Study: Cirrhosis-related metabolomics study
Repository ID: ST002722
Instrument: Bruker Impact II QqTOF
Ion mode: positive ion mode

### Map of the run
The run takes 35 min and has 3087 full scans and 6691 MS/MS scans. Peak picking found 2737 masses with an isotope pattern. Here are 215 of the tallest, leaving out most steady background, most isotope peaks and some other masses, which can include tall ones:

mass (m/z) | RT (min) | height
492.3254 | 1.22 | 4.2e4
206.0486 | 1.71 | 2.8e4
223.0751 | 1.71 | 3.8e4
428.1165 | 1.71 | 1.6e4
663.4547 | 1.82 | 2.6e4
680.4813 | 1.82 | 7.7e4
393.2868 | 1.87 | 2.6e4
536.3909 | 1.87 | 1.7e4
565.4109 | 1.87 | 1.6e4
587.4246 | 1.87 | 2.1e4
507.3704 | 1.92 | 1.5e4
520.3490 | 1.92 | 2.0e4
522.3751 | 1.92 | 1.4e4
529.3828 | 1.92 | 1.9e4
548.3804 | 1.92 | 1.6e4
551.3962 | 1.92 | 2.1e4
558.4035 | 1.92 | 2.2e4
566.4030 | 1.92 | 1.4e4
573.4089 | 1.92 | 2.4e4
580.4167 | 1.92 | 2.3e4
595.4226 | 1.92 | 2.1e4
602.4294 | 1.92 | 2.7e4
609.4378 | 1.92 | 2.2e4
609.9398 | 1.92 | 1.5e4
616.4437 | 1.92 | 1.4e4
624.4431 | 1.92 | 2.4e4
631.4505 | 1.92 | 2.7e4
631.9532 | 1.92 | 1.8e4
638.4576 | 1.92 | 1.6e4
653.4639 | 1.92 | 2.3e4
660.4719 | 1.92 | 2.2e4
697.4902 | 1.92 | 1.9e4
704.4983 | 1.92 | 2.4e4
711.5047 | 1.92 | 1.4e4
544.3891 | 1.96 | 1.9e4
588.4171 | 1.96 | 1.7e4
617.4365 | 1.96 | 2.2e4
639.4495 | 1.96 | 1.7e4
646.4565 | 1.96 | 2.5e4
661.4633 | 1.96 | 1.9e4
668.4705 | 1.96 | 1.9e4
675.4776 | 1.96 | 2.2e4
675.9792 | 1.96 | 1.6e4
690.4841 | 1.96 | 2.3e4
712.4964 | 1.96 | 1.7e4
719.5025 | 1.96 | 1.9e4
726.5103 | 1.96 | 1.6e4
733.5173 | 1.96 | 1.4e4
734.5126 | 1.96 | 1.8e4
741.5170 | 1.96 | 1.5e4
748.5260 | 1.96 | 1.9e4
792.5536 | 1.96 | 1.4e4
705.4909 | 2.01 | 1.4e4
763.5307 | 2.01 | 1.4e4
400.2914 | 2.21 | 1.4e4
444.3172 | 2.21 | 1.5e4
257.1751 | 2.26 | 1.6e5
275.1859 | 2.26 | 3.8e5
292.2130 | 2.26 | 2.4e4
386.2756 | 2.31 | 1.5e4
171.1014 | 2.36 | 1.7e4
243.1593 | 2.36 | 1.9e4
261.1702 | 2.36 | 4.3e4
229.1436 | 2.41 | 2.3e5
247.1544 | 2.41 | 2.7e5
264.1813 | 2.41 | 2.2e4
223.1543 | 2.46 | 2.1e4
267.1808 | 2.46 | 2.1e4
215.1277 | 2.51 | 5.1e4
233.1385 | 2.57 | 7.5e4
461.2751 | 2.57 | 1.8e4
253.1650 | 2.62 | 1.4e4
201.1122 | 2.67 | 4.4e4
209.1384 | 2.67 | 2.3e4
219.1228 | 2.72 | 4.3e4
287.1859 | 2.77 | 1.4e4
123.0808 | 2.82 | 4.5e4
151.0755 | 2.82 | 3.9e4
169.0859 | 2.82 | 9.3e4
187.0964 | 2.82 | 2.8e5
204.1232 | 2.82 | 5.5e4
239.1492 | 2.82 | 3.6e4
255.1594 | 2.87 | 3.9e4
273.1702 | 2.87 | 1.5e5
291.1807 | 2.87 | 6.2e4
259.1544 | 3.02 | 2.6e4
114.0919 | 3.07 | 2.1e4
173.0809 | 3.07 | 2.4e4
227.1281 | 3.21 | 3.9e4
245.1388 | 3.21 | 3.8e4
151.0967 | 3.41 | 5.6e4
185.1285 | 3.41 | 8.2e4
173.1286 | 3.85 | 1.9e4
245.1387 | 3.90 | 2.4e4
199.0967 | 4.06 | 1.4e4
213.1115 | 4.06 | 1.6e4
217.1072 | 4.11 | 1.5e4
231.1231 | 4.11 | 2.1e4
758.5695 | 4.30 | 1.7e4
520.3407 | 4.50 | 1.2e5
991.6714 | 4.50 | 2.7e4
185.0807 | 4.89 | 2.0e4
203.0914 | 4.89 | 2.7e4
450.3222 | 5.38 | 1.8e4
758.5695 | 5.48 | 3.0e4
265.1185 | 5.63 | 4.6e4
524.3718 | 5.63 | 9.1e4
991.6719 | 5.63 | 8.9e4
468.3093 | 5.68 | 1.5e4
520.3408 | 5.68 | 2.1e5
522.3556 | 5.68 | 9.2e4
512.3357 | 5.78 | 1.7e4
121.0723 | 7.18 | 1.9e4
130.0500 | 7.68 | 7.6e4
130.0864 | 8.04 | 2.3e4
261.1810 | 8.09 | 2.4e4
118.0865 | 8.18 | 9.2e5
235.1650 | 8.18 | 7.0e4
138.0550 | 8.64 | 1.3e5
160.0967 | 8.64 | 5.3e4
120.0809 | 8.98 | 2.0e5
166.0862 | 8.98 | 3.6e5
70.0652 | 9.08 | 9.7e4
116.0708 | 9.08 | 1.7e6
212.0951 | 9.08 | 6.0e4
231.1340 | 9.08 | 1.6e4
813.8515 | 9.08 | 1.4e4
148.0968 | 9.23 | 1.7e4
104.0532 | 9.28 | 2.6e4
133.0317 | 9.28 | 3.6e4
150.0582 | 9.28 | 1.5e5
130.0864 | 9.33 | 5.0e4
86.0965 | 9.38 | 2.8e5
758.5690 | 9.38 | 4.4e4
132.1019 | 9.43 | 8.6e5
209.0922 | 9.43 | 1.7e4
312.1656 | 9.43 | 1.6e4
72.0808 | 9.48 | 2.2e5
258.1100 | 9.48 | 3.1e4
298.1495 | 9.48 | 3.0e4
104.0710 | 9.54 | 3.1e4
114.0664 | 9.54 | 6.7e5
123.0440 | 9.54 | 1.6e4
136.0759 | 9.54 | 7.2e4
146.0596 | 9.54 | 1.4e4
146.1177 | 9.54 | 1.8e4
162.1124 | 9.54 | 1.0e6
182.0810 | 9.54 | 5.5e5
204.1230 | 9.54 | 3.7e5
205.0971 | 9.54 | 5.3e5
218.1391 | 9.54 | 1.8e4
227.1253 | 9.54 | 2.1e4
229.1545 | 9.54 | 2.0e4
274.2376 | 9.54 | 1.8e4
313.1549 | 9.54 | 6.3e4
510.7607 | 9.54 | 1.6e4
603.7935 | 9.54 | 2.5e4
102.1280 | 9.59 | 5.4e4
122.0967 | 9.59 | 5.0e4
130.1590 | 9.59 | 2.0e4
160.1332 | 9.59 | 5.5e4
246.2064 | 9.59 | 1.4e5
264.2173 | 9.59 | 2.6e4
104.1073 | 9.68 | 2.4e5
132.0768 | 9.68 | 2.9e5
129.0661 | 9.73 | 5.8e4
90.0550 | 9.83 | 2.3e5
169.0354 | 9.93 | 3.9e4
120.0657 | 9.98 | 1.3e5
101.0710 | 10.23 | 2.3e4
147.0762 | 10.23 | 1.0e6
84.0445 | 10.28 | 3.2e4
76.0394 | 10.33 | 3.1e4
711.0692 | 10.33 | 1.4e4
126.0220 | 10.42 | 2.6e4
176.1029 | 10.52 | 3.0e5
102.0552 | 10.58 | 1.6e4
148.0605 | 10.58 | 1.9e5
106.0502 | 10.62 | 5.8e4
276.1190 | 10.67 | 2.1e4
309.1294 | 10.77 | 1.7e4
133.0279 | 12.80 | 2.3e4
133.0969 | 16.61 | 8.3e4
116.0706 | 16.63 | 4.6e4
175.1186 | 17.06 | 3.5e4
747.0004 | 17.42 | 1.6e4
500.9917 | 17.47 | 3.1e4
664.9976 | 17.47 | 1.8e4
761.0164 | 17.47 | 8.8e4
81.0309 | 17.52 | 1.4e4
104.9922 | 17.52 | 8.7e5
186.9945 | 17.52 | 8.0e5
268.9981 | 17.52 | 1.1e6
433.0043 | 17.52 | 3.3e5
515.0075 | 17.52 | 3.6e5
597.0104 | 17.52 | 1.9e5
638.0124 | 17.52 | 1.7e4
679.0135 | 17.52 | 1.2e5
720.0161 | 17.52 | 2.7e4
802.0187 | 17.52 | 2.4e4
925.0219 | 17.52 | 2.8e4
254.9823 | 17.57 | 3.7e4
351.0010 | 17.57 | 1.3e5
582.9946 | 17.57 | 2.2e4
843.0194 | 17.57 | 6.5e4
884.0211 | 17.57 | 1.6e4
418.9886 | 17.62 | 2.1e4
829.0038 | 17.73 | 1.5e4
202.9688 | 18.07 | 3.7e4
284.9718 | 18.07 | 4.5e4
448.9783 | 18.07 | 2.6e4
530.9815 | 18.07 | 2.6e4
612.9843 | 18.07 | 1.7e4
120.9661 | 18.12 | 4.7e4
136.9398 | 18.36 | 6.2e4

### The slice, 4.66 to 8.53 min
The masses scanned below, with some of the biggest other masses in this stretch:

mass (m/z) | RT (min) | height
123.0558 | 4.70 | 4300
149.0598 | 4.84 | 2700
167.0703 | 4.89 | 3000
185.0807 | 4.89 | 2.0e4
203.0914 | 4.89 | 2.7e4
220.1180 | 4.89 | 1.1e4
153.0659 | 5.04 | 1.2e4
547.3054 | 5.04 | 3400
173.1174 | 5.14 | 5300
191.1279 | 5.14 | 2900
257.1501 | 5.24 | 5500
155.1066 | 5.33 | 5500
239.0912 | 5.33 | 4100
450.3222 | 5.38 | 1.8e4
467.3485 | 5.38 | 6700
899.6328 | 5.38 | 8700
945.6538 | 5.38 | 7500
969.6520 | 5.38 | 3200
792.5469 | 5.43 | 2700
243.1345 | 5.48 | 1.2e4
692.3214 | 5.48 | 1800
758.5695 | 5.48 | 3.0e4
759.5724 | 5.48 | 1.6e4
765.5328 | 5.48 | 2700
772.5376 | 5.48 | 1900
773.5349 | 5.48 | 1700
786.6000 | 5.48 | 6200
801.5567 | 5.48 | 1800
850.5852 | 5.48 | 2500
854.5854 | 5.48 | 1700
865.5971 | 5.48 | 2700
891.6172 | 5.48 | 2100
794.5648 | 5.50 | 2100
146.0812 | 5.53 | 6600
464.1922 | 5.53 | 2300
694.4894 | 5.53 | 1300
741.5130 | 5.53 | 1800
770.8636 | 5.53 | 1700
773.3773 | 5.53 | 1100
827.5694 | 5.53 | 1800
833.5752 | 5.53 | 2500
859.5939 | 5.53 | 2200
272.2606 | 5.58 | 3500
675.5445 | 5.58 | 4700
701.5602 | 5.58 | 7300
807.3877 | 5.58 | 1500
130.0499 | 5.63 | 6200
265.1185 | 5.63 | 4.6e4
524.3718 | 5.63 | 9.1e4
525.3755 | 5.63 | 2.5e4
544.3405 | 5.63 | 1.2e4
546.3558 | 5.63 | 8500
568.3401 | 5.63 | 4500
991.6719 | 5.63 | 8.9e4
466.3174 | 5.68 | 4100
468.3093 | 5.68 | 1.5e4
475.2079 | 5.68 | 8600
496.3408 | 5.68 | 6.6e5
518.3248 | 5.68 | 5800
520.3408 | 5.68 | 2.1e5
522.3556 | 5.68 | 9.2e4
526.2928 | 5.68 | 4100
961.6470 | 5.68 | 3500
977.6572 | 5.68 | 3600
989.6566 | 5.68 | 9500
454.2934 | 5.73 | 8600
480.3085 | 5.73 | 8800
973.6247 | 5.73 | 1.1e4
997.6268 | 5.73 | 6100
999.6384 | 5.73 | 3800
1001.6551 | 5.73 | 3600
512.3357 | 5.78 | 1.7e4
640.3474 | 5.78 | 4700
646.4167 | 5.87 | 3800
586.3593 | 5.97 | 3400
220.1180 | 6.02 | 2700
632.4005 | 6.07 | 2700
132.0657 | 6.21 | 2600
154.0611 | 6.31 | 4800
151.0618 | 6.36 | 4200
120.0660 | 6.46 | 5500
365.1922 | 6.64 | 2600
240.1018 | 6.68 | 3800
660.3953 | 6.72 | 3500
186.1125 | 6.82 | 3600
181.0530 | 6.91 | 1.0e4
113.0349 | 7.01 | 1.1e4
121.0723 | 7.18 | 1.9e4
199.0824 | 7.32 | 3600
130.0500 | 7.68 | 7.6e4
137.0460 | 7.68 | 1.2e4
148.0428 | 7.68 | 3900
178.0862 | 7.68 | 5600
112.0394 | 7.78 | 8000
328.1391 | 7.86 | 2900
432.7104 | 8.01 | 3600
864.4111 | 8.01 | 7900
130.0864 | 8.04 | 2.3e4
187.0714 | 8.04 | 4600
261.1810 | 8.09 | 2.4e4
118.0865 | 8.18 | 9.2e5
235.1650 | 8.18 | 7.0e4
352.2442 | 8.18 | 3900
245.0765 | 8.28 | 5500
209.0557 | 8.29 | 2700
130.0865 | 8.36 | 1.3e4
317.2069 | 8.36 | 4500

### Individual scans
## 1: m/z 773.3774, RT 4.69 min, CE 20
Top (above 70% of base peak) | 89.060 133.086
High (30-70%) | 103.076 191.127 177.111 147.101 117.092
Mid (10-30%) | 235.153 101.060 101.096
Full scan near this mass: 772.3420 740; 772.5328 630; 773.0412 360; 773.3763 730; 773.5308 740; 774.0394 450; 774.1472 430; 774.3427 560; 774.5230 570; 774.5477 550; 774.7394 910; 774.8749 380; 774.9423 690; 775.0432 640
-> Low-mass fragments fit 117.092 C6H13O2+, 89.060 C4H9O2+. The spectrum may be mixed.

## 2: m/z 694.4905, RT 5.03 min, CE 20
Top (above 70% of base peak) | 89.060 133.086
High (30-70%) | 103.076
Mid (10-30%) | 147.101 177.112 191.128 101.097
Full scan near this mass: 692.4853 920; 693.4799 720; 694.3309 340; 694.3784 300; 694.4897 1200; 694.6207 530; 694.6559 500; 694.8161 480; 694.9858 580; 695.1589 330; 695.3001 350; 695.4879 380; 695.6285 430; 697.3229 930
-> Low-mass fragments fit 89.060 C4H9O2+. Ranked ion formulas (unconfirmed): C39H68NO9+, score 0.43. The spectrum may be mixed.

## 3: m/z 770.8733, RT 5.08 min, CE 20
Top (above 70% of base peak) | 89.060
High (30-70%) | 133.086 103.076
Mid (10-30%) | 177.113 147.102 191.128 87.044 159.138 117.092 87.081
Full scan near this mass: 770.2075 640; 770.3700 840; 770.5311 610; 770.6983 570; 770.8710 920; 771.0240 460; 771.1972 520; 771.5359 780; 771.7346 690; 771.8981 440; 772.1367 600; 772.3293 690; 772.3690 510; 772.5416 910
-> Low-mass fragments fit 117.092 C6H13O2+, 89.060 C4H9O2+, 87.044 C4H7O2+. The spectrum may be mixed.

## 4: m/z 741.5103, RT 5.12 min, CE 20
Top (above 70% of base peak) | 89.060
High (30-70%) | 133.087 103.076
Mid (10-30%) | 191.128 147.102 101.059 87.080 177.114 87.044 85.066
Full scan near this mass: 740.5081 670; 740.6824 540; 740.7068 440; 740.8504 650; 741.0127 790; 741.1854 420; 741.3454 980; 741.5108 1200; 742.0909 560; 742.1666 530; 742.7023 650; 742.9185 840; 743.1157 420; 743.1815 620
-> Low-mass fragments fit 89.060 C4H9O2+, 87.044 C4H7O2+. The spectrum may be mixed.

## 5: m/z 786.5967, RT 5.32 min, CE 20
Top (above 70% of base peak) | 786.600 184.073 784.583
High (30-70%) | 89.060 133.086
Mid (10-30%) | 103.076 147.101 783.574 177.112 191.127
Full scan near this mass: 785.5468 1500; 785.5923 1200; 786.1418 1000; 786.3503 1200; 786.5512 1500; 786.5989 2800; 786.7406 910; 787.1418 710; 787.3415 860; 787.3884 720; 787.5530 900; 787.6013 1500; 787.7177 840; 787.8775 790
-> Low-mass fragments fit 89.060 C4H9O2+. The spectrum may be mixed.

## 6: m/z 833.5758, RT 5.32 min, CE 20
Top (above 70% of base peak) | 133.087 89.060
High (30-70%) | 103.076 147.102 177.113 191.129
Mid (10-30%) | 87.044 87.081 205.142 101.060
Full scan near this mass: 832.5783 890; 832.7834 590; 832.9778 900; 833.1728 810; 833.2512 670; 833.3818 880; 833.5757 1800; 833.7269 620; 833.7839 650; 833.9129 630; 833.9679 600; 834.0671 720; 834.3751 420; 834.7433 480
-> Low-mass fragments fit 89.060 C4H9O2+, 87.044 C4H7O2+. The spectrum may be mixed.

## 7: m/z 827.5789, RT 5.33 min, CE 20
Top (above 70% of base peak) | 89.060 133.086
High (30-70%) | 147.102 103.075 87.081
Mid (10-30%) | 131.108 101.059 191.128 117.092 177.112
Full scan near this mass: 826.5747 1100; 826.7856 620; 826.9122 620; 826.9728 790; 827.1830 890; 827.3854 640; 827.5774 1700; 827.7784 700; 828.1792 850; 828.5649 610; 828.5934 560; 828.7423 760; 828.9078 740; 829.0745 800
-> Low-mass fragments fit 89.060 C4H9O2+. The spectrum may be mixed.

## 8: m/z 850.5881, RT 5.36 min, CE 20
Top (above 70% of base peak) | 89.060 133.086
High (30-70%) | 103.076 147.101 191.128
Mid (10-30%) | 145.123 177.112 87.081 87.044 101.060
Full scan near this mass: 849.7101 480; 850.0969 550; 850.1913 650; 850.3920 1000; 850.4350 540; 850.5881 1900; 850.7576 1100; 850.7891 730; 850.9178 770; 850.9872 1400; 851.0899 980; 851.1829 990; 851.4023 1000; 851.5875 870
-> Low-mass fragments fit 89.060 C4H9O2+, 87.044 C4H7O2+. The spectrum may be mixed.

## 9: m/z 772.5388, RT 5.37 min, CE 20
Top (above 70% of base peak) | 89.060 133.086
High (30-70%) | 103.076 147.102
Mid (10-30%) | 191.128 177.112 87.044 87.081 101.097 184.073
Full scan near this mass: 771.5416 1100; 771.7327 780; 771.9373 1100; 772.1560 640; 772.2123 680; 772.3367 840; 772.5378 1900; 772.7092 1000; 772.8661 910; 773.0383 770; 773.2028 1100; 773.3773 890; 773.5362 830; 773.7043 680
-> Low-mass fragments fit 89.060 C4H9O2+, 87.044 C4H7O2+. The spectrum may be mixed.

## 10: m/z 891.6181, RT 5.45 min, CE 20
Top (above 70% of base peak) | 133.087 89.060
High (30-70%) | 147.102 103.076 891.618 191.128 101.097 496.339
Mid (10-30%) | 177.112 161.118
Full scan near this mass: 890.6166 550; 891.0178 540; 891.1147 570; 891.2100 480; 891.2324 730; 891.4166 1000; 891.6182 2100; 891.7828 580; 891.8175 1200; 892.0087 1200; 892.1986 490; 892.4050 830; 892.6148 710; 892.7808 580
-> Low-mass fragments fit 89.060 C4H9O2+. The spectrum may be mixed.

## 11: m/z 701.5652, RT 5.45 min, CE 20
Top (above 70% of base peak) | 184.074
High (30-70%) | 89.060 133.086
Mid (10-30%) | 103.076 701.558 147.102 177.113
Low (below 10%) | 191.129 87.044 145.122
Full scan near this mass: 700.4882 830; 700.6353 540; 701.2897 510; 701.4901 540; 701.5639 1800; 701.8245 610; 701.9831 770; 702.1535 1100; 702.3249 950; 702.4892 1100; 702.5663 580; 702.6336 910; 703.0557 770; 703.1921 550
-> Probably SM 34:2;O2, C39H77N2O6P, as [M+H]+. The spectrum may be mixed.
Peaks:
87.044 = C4H7O2+
103.076 = C5H11O2+
145.122 = C8H17O2+
147.102 = C7H15O3+
184.074 = C5H15NO4P+
701.558 = precursor

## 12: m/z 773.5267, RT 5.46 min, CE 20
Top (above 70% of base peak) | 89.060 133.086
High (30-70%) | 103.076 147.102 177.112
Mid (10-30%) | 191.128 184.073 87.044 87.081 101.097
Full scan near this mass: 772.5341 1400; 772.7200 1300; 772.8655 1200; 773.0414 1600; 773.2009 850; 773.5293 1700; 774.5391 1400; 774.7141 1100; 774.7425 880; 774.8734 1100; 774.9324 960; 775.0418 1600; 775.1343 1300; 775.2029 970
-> Low-mass fragments fit 89.060 C4H9O2+, 87.081 C5H11O+, 87.044 C4H7O2+. The spectrum may be mixed.

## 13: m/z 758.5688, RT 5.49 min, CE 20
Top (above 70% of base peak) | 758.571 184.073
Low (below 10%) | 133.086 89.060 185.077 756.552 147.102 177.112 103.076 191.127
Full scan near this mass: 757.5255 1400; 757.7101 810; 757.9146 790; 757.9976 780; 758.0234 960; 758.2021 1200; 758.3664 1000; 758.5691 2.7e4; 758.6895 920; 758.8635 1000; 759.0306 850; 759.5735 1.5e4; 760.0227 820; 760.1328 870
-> phosphatidylcholine; PC 34:2; C42H80NO8P; [M+H]+. Sum composition; the individual chains are not resolved.
Peaks:
147.102 = C7H15O3+
184.073 = C5H15NO4P+
758.571 = precursor

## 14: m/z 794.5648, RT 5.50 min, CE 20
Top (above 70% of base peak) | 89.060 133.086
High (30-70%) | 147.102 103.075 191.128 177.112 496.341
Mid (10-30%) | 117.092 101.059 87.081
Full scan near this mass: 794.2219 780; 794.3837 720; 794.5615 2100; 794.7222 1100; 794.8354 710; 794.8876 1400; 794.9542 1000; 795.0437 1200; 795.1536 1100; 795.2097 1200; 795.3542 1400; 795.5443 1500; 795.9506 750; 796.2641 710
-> Low-mass fragments fit 117.092 C6H13O2+, 89.060 C4H9O2+. The spectrum may be mixed.

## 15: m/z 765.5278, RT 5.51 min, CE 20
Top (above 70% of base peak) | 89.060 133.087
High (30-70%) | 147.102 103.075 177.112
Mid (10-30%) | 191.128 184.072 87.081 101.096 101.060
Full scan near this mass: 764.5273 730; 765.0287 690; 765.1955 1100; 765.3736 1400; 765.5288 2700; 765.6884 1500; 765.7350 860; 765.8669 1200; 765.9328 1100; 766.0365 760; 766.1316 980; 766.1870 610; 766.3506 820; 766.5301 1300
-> Low-mass fragments fit 89.060 C4H9O2+. The spectrum may be mixed.

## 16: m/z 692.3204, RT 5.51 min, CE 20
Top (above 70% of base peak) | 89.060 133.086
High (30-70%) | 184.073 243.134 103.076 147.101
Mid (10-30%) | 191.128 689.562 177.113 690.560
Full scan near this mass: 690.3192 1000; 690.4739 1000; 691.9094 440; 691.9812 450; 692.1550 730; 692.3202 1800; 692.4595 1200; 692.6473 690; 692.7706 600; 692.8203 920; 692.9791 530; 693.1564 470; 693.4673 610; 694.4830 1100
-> Low-mass fragments fit 89.060 C4H9O2+. The spectrum may be mixed.

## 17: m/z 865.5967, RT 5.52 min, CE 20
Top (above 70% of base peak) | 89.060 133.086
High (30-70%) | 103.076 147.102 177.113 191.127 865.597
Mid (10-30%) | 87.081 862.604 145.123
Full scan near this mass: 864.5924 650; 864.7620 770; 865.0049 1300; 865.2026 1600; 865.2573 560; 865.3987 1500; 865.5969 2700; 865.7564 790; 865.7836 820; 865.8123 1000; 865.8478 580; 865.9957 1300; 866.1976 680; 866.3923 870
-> Low-mass fragments fit 89.060 C4H9O2+. The spectrum may be mixed.

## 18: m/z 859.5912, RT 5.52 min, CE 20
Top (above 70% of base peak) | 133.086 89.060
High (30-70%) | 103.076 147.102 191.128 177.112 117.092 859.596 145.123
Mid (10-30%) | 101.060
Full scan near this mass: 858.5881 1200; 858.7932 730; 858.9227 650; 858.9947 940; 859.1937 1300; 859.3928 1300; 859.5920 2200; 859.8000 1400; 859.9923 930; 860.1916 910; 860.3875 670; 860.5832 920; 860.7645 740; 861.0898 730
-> Low-mass fragments fit 117.092 C6H13O2+, 89.060 C4H9O2+. The spectrum may be mixed.

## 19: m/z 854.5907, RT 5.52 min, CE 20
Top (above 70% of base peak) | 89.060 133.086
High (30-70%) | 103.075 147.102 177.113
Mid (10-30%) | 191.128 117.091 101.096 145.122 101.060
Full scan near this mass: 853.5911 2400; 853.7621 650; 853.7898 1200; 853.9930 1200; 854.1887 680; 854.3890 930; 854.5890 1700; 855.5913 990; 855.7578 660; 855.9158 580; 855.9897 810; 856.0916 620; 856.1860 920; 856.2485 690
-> Low-mass fragments fit 89.060 C4H9O2+. The spectrum may be mixed.

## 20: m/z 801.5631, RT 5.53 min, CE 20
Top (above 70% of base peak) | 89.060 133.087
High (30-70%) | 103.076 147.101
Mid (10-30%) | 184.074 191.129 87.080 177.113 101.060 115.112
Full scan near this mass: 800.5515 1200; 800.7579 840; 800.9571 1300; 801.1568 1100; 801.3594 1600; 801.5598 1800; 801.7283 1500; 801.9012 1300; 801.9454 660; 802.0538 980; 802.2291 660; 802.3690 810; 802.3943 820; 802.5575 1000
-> Low-mass fragments fit 89.060 C4H9O2+. The spectrum may be mixed.

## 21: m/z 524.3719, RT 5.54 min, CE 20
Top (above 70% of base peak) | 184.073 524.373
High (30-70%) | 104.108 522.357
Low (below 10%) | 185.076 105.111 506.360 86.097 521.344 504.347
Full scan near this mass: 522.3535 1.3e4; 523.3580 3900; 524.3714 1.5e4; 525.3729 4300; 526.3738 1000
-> [M+H]+ of LPC 18:0, C26H54NO7P (rule-based lipid annotation). Branching and the place of the chain on the backbone are not determined.
Peaks:
104.108 = C5H14NO+
184.073 = C5H15NO4P+
524.373 = precursor

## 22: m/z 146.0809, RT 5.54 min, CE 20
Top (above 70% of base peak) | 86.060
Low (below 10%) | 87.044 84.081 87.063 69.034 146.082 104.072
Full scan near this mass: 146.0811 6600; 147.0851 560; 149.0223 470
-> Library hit: 4-acetamidobutanoate; C6H11NO3; [M+H]+; CC(=O)NCCCC(=O)O. A positional isomer or stereoisomer could give the same spectrum.
Peaks:
69.034 = C4H5O+
86.060 = C4H8NO+ from *CCNC(C)=O
87.044 = C4H7O2+ from *CCCC(=O)O
104.072 = C4H10NO2+
146.082 = precursor

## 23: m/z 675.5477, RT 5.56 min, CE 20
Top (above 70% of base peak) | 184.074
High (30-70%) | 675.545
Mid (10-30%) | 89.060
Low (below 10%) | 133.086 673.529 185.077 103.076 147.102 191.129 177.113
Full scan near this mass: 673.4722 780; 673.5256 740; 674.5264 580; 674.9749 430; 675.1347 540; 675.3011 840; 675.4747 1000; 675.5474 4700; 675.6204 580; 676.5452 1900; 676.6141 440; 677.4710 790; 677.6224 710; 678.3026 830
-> sphingomyelin; SM 32:1;O2; C37H75N2O6P; [M+H]+. Sum composition; the individual chains are not resolved.
Peaks:
103.076 = C5H11O2+
147.102 = C7H15O3+
184.074 = C5H15NO4P+
675.545 = precursor

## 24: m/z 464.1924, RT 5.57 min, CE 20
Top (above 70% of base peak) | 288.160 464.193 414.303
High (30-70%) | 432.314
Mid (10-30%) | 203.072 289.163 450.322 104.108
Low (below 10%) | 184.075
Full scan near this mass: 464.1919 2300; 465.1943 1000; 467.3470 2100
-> Mass differences fit C6H8O6 to 288.160. Low-mass fragments fit 104.108 C5H14NO+.

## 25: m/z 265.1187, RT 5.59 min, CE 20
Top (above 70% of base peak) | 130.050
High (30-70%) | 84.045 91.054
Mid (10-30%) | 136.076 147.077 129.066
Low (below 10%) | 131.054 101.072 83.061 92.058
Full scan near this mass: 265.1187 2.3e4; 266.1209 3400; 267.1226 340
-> Putatively Phenylacetylglutamine (C13H16N2O4, [M+H]+): C(C(=O)NC(CCC(N)=O)C(=O)O)c1ccccc1.
Peaks:
83.061 = C4H7N2+
84.045 = C4H6NO+
91.054 = C7H7+ benzyl/tropylium
101.072 = C4H9N2O+
129.066 = C5H9N2O2+
130.050 = C5H8NO3+ from *C(CCC(N)=O)C(=O)O
136.076 = C8H10NO+ from *NC(=O)Cc1ccccc1
147.077 = C5H11N2O3+ from *NC(CCC(N)=O)C(=O)O

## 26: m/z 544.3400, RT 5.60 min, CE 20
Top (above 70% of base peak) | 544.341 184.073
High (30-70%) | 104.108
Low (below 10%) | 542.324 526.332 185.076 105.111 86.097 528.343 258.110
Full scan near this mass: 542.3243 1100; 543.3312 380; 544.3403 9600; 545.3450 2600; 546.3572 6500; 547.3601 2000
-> Probably LPC 20:4, C28H50NO7P, as [M+H]+.
Peaks:
104.108 = C5H14NO+
184.073 = C5H15NO4P+
526.332 = C28H49NO6P+
544.341 = precursor

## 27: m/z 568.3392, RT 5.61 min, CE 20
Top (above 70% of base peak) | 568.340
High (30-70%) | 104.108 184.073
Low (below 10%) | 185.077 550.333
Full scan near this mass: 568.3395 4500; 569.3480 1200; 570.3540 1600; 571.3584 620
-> Comes out with scan 21, and together they fit one molecule, C26H54NO7P, as [M+H]+ there and [M+2Na-H]+ here. From this scan alone: [M+H]+ of LPC 22:6, C30H50NO7P.
Peaks:
104.108 = C5H14NO+
184.073 = C5H15NO4P+
550.333 = C30H49NO6P+
568.340 = precursor

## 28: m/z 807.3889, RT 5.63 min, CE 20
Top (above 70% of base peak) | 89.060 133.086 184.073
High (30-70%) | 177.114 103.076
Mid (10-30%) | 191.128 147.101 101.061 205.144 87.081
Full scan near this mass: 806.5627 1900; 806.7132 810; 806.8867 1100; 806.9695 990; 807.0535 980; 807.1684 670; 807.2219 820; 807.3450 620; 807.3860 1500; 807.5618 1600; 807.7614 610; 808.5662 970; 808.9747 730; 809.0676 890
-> Low-mass fragments fit 101.061 C5H9O2+, 89.060 C4H9O2+. The spectrum may be mixed.

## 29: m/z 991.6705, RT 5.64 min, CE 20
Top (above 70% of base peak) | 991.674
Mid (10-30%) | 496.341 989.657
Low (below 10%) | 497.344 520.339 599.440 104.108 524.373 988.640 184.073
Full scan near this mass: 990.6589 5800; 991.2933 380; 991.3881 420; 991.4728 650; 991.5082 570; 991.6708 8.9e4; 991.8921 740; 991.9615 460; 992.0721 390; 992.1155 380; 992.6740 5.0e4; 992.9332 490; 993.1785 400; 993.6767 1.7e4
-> Ion formula probably C48H101N2O14P2+.

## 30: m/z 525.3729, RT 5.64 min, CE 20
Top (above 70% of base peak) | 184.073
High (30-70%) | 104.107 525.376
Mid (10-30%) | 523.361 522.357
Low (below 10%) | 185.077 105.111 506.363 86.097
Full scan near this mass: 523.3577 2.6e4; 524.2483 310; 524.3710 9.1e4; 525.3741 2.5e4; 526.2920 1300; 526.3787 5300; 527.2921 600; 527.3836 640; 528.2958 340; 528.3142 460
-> The ion is C26H55NO7P+. What was isolated is the M+1 isotope of that ion.

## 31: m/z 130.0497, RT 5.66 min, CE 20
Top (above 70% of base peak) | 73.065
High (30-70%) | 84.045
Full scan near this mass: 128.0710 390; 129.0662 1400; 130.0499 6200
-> Elutes with scan 25, which has this ion among its fragments, so it may be a piece broken off in the ion source. Going by this scan only: The ion is C5H8NO3+. May be an in-source fragment. Some main peaks are unassigned, so the spectrum may be mixed.

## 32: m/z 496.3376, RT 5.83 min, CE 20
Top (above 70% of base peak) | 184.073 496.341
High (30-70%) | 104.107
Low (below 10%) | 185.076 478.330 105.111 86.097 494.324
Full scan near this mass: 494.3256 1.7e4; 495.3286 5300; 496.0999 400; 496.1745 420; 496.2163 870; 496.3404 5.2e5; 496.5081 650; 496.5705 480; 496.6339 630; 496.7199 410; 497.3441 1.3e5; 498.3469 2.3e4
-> Level 3: LPC 16:0 | C24H50NO7P | [M+H]+. Branching and the place of the chain on the backbone are not determined.
Peaks:
104.107 = C5H14NO+
184.073 = C5H15NO4P+
478.330 = C24H49NO6P+
496.341 = precursor

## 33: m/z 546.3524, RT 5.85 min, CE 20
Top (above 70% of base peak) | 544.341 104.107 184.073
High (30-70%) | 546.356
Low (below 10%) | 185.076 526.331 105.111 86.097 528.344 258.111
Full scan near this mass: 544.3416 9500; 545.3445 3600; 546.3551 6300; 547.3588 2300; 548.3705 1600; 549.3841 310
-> This mass peaks at the same time as that of scan 21, and the two masses fit one molecule, C26H54NO7P, as [M+H]+ there and [M+Na]+ here. From this scan alone: Level 3: LPC 20:3 | C28H52NO7P | [M+H]+.
Peaks:
104.107 = C5H14NO+
184.073 = C5H15NO4P+
546.356 = precursor

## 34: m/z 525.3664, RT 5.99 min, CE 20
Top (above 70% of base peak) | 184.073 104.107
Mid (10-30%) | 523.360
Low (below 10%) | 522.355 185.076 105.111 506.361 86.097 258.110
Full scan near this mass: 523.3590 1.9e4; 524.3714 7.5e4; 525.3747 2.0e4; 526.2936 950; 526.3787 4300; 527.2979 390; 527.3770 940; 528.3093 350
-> Ion formula probably C25H54N2O7P+. Likely class: Glycerophospholipids.
Peaks:
104.107 = C5H14NO+
184.073 = C5H15NO4P+

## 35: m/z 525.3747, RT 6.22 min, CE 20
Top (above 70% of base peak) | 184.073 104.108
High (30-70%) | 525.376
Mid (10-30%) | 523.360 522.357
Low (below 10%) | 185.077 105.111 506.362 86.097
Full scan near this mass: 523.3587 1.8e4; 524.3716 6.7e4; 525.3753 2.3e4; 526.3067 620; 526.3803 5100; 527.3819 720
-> The ion is C26H55NO7P+. What was isolated is the M+1 isotope of that ion.

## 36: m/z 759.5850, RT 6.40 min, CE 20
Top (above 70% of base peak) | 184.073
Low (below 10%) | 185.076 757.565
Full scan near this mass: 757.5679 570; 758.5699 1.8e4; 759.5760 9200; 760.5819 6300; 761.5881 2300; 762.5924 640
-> Tentatively the lipid SM 40:6;O2 (C45H81N2O6P, [M+H-H2O]+).
Peaks:
184.073 = C5H15NO4P+

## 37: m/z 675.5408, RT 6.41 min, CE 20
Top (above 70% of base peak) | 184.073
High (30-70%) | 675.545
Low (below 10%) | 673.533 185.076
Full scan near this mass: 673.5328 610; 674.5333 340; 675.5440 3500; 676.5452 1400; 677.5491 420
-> Probably SM 32:1;O2, C37H75N2O6P, as [M+H]+.
Peaks:
184.073 = C5H15NO4P+
675.545 = precursor

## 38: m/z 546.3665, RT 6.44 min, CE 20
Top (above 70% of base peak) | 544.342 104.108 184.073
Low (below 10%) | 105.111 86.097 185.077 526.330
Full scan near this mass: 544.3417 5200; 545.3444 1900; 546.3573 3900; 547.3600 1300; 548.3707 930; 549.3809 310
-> This mass peaks at the same time as that of scan 21, and the two masses fit one molecule, C26H54NO7P, as [M+H]+ there and [M+Na]+ here. Going by this scan only: Low-mass fragments fit 104.108 C5H14NO+, 86.097 C5H12N+.

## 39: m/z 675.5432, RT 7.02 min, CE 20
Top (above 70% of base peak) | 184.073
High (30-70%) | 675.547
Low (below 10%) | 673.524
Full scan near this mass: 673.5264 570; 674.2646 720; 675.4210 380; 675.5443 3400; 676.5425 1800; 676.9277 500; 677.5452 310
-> Likely formula C37H75N2O6P ([M+H]+, ion C37H76N2O6P+).
Peaks:
184.073 = C5H15NO4P+
675.547 = precursor

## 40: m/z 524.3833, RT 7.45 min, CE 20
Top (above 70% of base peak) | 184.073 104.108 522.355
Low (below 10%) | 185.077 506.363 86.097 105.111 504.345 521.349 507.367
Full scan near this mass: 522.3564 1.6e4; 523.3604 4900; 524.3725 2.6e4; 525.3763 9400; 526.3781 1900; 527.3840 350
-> Low-mass fragments fit 104.108 C5H14NO+, 86.097 C5H12N+.

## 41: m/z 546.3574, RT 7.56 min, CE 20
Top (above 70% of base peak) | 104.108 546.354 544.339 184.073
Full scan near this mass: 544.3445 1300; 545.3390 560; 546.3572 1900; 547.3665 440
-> This mass peaks at the same time as that of scan 21, and together they fit one molecule, C26H54NO7P, as [M+H]+ there and [M+Na]+ here. From this scan alone: Likely formula C28H52NO7P ([M+H]+, ion C28H53NO7P+).
Peaks:
104.108 = C5H14NO+
184.073 = C5H15NO4P+
546.354 = precursor

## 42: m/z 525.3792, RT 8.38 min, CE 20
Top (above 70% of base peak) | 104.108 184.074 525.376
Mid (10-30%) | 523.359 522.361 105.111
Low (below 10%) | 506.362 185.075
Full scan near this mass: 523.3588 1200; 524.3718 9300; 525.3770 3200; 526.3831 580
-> The ion is C26H55NO7P+. Likely class: Glycerophospholipids. What was isolated is the M+1 isotope of that ion.

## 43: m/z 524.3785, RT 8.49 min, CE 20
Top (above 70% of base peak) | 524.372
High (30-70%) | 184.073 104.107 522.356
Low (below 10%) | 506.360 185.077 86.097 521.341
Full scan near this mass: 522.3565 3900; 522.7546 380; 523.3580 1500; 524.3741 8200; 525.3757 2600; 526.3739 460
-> Low-mass fragments fit 104.107 C5H14NO+, 86.097 C5H12N+.

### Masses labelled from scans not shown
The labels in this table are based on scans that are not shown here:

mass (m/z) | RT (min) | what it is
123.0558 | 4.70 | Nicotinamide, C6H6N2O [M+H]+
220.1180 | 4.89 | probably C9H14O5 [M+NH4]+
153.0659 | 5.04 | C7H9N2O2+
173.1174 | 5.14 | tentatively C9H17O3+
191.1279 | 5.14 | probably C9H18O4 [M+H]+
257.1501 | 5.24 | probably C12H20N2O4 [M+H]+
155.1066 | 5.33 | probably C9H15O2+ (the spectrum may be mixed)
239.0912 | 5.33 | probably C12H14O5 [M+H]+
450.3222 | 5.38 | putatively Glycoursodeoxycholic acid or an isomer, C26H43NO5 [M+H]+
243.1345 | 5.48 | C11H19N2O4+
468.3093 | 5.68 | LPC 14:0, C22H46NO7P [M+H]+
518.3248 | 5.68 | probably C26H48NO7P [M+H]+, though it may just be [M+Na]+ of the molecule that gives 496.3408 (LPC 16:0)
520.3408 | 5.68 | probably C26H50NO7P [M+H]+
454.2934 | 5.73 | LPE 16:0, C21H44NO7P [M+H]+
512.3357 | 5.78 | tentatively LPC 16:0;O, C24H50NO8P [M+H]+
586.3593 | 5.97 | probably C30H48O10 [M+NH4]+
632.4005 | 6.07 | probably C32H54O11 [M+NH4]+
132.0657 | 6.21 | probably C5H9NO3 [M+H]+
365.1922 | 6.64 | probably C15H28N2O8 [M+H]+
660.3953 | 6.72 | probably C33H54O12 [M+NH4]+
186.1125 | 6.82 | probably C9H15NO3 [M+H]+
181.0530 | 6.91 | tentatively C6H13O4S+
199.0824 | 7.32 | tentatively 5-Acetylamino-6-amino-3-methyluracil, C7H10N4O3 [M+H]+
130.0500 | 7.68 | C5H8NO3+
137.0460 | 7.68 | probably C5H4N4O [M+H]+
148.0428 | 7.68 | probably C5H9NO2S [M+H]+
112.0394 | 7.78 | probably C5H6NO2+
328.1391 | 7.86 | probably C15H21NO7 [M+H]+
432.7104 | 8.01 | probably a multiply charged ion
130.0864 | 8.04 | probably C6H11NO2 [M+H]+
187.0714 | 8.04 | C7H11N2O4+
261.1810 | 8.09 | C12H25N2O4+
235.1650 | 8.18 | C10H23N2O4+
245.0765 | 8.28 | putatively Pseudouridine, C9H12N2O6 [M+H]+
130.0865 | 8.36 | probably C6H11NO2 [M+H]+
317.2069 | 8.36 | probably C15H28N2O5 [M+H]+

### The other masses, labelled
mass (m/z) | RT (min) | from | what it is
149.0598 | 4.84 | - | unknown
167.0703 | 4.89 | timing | probably [M+H-2H2O]+ of the molecule that gives 220.1180 (C9H14O5)
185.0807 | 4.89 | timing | probably [M+H-H2O]+ of the molecule that gives 220.1180 (C9H14O5)
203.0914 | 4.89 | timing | probably [M+H]+ of the molecule that gives 220.1180 (C9H14O5)
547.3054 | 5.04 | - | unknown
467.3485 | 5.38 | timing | probably [M+NH4]+ of the molecule that gives 450.3222 (putatively Glycoursodeoxycholic acid or an isomer)
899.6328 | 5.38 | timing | probably [2M+H]+ of the molecule that gives 450.3222 (putatively Glycoursodeoxycholic acid or an isomer)
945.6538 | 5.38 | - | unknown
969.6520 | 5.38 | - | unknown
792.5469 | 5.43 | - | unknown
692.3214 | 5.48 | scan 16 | unknown
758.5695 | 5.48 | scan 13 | PC 34:2, C42H80NO8P [M+H]+
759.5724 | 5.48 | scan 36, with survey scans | probably an isotope peak of 758.5695, and not the ion that its scan alone suggests
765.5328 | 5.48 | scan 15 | unknown
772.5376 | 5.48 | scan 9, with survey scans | probably an isotope peak of 772.2106
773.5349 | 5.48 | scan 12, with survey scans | probably an isotope peak of 771.5366
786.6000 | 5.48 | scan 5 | unknown
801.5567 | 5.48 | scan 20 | unknown
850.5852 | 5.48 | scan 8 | unknown
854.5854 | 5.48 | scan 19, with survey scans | probably an isotope peak of 853.5868
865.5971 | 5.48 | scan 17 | unknown
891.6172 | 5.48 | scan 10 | unknown
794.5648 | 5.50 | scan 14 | unknown
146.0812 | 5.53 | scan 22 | putatively 4-acetamidobutanoate, C6H11NO3 [M+H]+
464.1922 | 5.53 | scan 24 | unknown
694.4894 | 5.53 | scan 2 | unknown
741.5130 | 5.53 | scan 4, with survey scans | probably an isotope peak of 741.0128
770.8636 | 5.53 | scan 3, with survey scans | probably an isotope peak of 770.5347
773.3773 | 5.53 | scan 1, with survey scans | probably an isotope peak of 772.3769
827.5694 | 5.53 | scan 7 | unknown
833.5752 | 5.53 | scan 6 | unknown
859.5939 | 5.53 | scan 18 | unknown
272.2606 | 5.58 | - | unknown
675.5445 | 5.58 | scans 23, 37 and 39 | SM 32:1;O2, C37H75N2O6P [M+H]+
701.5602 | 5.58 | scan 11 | likely SM 34:2;O2, C39H77N2O6P [M+H]+ (the spectrum may be mixed)
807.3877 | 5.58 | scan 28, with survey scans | probably an isotope peak of 806.8887
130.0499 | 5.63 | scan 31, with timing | C5H8NO3+, probably an in-source fragment of the molecule that gives 265.1185 (putatively Phenylacetylglutamine)
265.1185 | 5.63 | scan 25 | putatively Phenylacetylglutamine, C13H16N2O4 [M+H]+
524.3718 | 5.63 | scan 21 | LPC 18:0, C26H54NO7P [M+H]+
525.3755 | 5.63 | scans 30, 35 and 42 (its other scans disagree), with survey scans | probably an isotope peak of 524.3718
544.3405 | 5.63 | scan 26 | likely LPC 20:4, C28H50NO7P [M+H]+
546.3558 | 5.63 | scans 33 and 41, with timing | LPC 20:3, C28H52NO7P [M+H]+, though it may just be [M+Na]+ of the molecule that gives 524.3718 (LPC 18:0)
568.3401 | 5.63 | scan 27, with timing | LPC 22:6, C30H50NO7P [M+H]+, though it may just be [M+2Na-H]+ of the molecule that gives 524.3718 (LPC 18:0)
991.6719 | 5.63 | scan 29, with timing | probably [2M+H]+ of the molecule that gives 496.3408 (LPC 16:0)
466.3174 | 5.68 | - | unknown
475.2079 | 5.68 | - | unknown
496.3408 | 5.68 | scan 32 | LPC 16:0, C24H50NO7P [M+H]+
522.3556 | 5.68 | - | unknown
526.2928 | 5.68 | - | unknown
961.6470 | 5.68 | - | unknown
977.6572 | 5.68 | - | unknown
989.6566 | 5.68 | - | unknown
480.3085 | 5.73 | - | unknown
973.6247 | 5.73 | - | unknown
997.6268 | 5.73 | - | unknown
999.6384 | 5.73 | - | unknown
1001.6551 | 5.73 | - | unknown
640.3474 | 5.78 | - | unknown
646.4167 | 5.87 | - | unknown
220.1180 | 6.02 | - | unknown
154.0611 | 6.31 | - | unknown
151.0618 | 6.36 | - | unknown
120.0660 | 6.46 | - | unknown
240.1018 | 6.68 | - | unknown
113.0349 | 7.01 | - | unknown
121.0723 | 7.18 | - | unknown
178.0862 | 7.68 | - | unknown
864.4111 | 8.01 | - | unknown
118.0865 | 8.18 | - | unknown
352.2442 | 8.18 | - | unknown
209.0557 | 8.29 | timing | probably [M+H-2H2O]+ of the molecule that gives 245.0765 (putatively Pseudouridine)

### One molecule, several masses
- At 4.89 min, 4 masses probably come from one molecule, C9H14O5: 220.1180 [M+NH4]+, 203.0914 [M+H]+, 185.0807 [M+H-H2O]+ and 167.0703 [M+H-2H2O]+.
- At 5.38 min, 3 masses probably come from one molecule, putatively Glycoursodeoxycholic acid or an isomer (C26H43NO5): 450.3222 [M+H]+, 467.3485 [M+NH4]+ and 899.6328 [2M+H]+.
- At 5.63 min, 2 masses probably come from one molecule, putatively Phenylacetylglutamine (C13H16N2O4): 265.1185 [M+H]+ and 130.0499 fragment.
- At 5.68 min, 2 masses probably come from one molecule, LPC 16:0 (C24H50NO7P): 496.3408 [M+H]+ and 991.6719 [2M+H]+.
- At 8.28 min, 2 masses probably come from one molecule, putatively Pseudouridine (C9H12N2O6): 245.0765 [M+H]+ and 209.0557 [M+H-2H2O]+.